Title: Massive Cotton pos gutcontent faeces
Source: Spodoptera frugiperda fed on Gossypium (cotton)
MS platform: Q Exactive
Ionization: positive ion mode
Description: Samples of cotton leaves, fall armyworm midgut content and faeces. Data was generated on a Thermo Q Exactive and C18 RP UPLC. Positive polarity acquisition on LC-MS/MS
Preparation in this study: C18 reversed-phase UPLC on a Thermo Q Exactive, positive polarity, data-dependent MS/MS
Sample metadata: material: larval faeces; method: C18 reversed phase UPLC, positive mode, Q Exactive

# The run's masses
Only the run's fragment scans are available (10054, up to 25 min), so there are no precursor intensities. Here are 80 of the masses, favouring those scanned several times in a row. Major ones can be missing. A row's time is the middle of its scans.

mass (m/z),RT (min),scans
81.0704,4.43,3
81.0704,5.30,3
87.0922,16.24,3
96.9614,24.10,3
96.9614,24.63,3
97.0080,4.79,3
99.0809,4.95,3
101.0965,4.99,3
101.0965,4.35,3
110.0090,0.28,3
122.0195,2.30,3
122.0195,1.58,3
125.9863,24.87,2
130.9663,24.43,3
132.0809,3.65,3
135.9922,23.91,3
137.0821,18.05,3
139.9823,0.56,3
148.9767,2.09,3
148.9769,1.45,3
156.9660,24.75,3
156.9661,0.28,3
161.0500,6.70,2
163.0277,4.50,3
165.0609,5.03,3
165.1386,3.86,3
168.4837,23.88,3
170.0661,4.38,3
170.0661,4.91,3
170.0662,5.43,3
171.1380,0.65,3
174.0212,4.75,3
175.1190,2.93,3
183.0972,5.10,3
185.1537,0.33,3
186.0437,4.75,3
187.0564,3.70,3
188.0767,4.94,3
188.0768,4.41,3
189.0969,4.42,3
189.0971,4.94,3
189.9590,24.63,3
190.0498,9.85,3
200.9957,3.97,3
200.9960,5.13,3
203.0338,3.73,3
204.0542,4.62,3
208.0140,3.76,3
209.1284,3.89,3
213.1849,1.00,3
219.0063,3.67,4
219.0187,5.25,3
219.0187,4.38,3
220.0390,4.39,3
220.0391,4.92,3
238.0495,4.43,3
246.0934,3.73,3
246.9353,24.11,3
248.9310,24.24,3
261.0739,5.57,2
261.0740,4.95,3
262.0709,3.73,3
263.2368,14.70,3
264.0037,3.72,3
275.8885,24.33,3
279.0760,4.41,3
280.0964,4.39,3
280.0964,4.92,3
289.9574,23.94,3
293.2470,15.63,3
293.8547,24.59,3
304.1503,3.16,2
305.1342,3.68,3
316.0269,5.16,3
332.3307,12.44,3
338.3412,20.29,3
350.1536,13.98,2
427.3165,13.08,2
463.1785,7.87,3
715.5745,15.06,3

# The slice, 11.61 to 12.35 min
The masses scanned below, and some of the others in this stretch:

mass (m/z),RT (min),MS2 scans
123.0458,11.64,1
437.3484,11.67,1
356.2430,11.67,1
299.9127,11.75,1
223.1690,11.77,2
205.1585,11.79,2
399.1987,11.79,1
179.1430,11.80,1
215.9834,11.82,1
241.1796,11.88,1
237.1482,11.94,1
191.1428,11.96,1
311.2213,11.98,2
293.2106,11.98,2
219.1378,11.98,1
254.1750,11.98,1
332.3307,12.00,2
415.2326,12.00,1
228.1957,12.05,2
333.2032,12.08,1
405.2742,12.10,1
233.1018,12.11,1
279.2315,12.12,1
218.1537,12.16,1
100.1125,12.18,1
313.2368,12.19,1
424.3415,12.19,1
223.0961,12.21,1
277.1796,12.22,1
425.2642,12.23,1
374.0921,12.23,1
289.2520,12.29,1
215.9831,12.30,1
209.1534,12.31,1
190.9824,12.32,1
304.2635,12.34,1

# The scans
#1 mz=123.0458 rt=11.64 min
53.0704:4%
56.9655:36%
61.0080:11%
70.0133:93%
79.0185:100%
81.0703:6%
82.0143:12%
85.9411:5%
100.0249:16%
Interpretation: Small ions: 79.0185 C5H3O+.

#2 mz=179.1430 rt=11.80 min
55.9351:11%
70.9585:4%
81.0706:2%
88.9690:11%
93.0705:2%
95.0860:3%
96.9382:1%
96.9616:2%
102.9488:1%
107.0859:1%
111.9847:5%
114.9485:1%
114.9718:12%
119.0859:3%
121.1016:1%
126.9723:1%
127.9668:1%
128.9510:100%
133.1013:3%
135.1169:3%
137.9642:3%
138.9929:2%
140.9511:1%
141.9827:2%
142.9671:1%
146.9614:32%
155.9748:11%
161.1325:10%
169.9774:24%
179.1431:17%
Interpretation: Best ion formula, uncertain: C12H19O+. Some main peaks are unassigned, so the spectrum may be mixed.

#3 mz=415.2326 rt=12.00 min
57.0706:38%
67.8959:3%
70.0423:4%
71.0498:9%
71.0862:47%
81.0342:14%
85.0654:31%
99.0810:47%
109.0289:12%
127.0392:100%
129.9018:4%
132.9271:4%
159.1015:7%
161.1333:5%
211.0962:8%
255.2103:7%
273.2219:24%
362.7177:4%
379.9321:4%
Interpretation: Best ion formula, uncertain: C21H35O8+.
Fragment ions: 57.0706 = C4H9+ | 71.0498 = C4H7O+ | 71.0862 = C5H11+ | 81.0342 = C5H5O+ | 85.0654 = C5H9O+ | 99.0810 = C6H11O+ | 109.0289 = C6H5O2+ | 127.0392 = C6H7O3+ | 159.1015 = C8H15O3+ | 161.1333 = C12H17+ | 211.0962 = C11H15O4+ | 273.2219 = C19H29O+

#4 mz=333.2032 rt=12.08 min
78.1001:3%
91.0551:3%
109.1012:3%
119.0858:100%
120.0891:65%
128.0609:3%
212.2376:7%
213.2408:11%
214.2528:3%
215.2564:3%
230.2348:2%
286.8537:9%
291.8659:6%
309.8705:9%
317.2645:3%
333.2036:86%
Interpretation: The ion is C18H30NaO4+. Another ion of the same compound would help confirm this.
Fragment ions: 119.0858 = C9H11+ | 333.2036 = precursor

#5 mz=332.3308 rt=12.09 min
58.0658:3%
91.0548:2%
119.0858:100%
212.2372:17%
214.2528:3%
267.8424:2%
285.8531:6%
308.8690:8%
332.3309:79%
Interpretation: Likely dodecyl-[(4-ethylphenyl)methyl]-dimethylazanium, CCCCCCCCCCCC[N+](C)(C)Cc1ccc(CC)cc1 or a close isomer (C23H42N, [M]+). Class: Benzene and substituted derivatives.
Fragment ions: 119.0858 = C9H11+ | 212.2372 = C14H30N+ | 332.3309 = precursor

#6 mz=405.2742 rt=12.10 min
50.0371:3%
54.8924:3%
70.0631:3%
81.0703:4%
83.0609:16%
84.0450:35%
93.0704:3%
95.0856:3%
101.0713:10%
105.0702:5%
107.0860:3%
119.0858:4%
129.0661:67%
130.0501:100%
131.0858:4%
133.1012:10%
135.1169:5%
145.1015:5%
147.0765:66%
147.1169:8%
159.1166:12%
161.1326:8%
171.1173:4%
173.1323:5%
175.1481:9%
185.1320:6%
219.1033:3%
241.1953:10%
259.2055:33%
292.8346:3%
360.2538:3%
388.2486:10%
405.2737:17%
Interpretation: Level 3: related to FA 20:3 amide of glutamine, with -C2H6 (-30.0470 Da). So [M+H]+ of C23H36N2O4. Treat the relationship as a lead only.
Fragment ions: 81.0703 = C6H9+ | 83.0609 = C4H7N2+ | 84.0450 = C4H6NO+ | 93.0704 = C7H9+ | 95.0856 = C7H11+ | 101.0713 = C4H9N2O+ | 105.0702 = C8H9+ | 107.0860 = C8H11+ | 119.0858 = C9H11+ | 129.0661 = C5H9N2O2+ | 130.0501 = C5H8NO3+ | 131.0858 = C10H11+ | 133.1012 = C10H13+ | 135.1169 = C10H15+ | 145.1015 = C11H13+ | 147.0765 = C5H11N2O3+ | 147.1169 = C11H15+ | 159.1166 = C12H15+ | 161.1326 = C12H17+ | 171.1173 = C13H15+ | 173.1323 = C13H17+ | 175.1481 = C13H19+ | 241.1953 = C18H25+ | 259.2055 = C18H27O+ | 405.2737 = precursor

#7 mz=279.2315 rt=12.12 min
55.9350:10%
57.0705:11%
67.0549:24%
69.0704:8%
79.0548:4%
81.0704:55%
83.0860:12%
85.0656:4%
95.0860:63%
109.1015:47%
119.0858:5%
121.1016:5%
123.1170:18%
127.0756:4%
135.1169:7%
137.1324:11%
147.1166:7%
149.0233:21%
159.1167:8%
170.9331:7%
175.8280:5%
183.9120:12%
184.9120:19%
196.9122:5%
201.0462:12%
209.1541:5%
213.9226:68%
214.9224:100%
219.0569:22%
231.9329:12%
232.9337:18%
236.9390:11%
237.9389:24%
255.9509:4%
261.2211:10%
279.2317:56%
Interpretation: The ion is C18H31O2+. This scan alone may not settle the call.

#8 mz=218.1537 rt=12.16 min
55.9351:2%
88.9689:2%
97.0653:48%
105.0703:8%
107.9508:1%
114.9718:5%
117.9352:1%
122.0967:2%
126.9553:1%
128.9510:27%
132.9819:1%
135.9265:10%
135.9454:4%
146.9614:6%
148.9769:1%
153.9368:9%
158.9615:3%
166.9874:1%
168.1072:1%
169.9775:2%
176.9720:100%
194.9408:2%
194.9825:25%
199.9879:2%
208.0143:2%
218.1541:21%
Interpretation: Small ions: 105.0703 C8H9+, 97.0653 C6H9O+.

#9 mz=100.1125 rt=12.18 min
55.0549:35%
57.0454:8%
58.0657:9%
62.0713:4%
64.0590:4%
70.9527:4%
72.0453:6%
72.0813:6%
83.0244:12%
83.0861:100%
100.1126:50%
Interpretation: The ion is C6H14N+. Class: Organonitrogen compounds.
Fragment ions: 55.0549 = C4H7+ loss of C2H7N | 58.0657 = C3H8N+ loss of C3H6 | 72.0813 = C4H10N+ loss of C2H4 | 83.0861 = C6H11+ loss of NH3 | 100.1126 = precursor

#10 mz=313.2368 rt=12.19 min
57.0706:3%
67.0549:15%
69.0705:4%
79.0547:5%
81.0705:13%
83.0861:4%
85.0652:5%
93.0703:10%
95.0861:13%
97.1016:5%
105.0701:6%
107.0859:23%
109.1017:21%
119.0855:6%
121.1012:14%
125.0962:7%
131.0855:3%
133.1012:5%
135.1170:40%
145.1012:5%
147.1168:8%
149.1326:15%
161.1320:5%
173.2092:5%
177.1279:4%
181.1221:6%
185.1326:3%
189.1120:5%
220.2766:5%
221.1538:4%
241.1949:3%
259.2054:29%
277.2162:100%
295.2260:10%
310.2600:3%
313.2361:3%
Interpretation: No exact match. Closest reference: FA 18:2;O3 ([M+H-H2O]+ 311.2217), shifted by +2.0157 (+H2). That gives C18H33O4+. The link is tentative.
Fragment ions: 57.0706 = C4H9+ | 67.0549 = C5H7+ | 69.0705 = C5H9+ | 79.0547 = C6H7+ | 81.0705 = C6H9+ | 83.0861 = C6H11+ | 85.0652 = C5H9O+ | 93.0703 = C7H9+ | 95.0861 = C7H11+ | 97.1016 = C7H13+ | 105.0701 = C8H9+ | 107.0859 = C8H11+ | 109.1017 = C8H13+ | 119.0855 = C9H11+ | 121.1012 = C9H13+ | 125.0962 = C8H13O+ | 131.0855 = C10H11+ | 133.1012 = C10H13+ | 135.1170 = C10H15+ | 145.1012 = C11H13+ | 147.1168 = C11H15+ | 149.1326 = C11H17+ | 161.1320 = C12H17+ | 241.1949 = C18H25+ | 259.2054 = C18H27O+ loss of 3 H2O | 277.2162 = C18H29O2+ loss of 2 H2O | 313.2361 = precursor

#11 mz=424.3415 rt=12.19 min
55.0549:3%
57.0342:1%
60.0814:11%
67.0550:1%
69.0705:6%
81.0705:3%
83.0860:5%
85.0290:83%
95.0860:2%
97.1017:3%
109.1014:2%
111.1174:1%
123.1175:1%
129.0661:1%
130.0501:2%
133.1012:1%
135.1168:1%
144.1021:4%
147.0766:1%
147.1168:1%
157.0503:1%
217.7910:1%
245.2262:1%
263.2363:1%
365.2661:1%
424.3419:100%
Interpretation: The ion is C25H46NO4+. Class: Fatty Acyls.
Fragment ions: 60.0814 = C3H10N+ | 69.0705 = C5H9+ | 83.0860 = C6H11+ | 85.0290 = C4H5O2+ | 97.1017 = C7H13+ | 144.1021 = C7H14NO2+ | 424.3419 = precursor

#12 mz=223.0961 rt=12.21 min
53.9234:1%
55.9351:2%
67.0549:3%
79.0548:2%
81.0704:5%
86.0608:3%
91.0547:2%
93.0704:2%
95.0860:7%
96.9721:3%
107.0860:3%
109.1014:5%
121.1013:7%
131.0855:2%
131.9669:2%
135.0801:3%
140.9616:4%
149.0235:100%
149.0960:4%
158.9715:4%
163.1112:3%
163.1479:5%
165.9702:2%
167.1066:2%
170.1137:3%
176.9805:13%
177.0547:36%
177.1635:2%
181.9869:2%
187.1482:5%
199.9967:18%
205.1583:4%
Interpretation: [M+H]+ of C12H14O4: Diethyl phthalate, CCOC(=O)c1ccccc1C(=O)OCC, or an isomer much like it. Class: Benzene and substituted derivatives.
Fragment ions: 81.0704 = C6H9+ | 95.0860 = C7H11+ | 109.1014 = C8H13+ | 121.1013 = C9H13+ | 149.0235 = C8H5O3+ loss of C4H10O | 177.0547 = C10H9O3+ loss of C2H6O
Possible structures for C12H14O4 [M+H]+ (probability): Diethyl phthalate, CCOC(=O)c1ccccc1C(=O)OCC 46% | none of these 54%

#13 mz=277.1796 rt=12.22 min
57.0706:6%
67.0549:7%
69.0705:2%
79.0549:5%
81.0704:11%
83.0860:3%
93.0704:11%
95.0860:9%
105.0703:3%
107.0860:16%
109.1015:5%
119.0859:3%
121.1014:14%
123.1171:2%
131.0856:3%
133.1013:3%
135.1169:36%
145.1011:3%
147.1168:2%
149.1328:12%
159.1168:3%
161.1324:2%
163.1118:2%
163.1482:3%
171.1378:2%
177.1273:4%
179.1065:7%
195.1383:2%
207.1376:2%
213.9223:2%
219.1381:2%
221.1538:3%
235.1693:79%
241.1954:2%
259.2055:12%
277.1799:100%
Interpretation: The ion is C17H25O3+.
Fragment ions: 57.0706 = C4H9+ | 67.0549 = C5H7+ | 79.0549 = C6H7+ | 81.0704 = C6H9+ | 83.0860 = C6H11+ | 93.0704 = C7H9+ | 95.0860 = C7H11+ | 107.0860 = C8H11+ | 109.1015 = C8H13+ | 121.1014 = C9H13+ | 133.1013 = C10H13+ | 135.1169 = C10H15+ | 145.1011 = C11H13+ | 149.1328 = C11H17+ | 177.1273 = C12H17O+ | 179.1065 = C11H15O2+ loss of C6H10O | 235.1693 = C15H23O2+ loss of C2H2O | 277.1799 = precursor

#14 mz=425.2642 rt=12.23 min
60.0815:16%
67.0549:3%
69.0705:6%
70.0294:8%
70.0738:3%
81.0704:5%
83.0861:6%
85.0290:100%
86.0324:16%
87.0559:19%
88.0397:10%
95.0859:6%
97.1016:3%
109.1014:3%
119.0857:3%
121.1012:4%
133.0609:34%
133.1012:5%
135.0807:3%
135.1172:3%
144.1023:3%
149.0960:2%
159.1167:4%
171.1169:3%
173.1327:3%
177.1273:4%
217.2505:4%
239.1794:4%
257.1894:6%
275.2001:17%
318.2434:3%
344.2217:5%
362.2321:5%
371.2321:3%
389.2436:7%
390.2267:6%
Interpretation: C22H37N2O6+; most likely C22H36N2O6 as [M+H]+. No structure assigned.
Fragment ions: 60.0815 = C3H10N+ | 69.0705 = C5H9+ | 70.0294 = C3H4NO+ | 81.0704 = C6H9+ | 83.0861 = C6H11+ | 85.0290 = C4H5O2+ | 87.0559 = C3H7N2O+ | 88.0397 = C3H6NO2+ | 95.0859 = C7H11+ | 133.0609 = C4H9N2O3+ | 133.1012 = C10H13+ | 389.2436 = C22H33N2O4+ loss of 2 H2O

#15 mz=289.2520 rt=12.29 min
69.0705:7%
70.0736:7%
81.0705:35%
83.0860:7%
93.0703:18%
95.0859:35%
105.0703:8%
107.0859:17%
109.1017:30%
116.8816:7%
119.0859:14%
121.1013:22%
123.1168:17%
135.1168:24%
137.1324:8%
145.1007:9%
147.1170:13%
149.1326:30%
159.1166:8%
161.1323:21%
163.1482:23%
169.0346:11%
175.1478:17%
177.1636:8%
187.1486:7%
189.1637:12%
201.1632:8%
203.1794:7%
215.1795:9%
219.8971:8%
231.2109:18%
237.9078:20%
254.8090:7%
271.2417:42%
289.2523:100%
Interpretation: The ion is C20H33O+.
Fragment ions: 69.0705 = C5H9+ | 81.0705 = C6H9+ | 83.0860 = C6H11+ | 93.0703 = C7H9+ | 95.0859 = C7H11+ | 105.0703 = C8H9+ | 107.0859 = C8H11+ | 109.1017 = C8H13+ | 119.0859 = C9H11+ | 121.1013 = C9H13+ | 123.1168 = C9H15+ | 135.1168 = C10H15+ | 137.1324 = C10H17+ | 145.1007 = C11H13+ | 147.1170 = C11H15+ | 149.1326 = C11H17+ | 159.1166 = C12H15+ | 161.1323 = C12H17+ | 163.1482 = C12H19+ | 175.1478 = C13H19+ | 177.1636 = C13H21+ | 187.1486 = C14H19+ | 189.1637 = C14H21+ | 203.1794 = C15H23+ loss of C5H10O | 215.1795 = C16H23+ loss of C4H10O | 231.2109 = C17H27+ loss of C3H6O | 289.2523 = precursor

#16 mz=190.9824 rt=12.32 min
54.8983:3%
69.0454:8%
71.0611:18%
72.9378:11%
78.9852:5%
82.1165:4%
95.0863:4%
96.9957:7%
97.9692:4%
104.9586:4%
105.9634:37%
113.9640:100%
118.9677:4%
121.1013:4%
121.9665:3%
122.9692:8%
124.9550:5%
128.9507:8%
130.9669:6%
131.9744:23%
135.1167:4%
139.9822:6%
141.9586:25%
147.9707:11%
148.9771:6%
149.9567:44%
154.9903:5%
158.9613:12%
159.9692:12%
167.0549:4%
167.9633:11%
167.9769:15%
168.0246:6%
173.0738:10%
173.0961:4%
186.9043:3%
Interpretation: Likely inorganic or metal-containing ion.

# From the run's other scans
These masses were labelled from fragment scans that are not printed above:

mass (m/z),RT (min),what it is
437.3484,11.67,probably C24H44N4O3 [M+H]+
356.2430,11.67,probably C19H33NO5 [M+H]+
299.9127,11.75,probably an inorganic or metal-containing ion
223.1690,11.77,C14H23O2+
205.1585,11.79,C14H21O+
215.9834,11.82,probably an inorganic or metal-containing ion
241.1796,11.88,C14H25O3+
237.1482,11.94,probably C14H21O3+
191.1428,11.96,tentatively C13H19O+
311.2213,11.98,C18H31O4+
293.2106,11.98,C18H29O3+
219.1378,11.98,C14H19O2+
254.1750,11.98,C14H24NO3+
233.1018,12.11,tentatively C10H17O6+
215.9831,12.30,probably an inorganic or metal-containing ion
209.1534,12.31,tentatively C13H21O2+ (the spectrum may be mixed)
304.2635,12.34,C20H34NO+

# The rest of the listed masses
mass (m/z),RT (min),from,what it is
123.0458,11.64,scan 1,unassigned
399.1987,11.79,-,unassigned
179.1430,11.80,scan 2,tentatively C12H19O+ (the spectrum may be mixed)
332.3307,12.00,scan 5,"likely dodecyl-[(4-ethylphenyl)methyl]-dimethylazanium or an isomer, C23H42N [M]+, usually a lab contaminant"
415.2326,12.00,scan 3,tentatively C21H35O8+
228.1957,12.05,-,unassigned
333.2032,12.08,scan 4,probably C18H30NaO4+
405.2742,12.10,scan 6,probably C23H36N2O4 [M+H]+
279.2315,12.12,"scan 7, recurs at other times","probably C18H31O2+ (perhaps background, or a peak's tail)"
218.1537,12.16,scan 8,unassigned
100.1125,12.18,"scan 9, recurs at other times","C6H14N+ (perhaps background, or a peak's tail)"
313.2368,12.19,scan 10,C18H33O4+
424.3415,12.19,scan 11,C25H46NO4+
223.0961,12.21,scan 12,"Diethyl phthalate or an isomer, C12H14O4 [M+H]+, usually a lab contaminant"
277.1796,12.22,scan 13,C17H25O3+
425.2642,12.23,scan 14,probably C22H36N2O6 [M+H]+
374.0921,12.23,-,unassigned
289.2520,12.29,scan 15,C20H33O+
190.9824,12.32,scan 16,probably an inorganic or metal-containing ion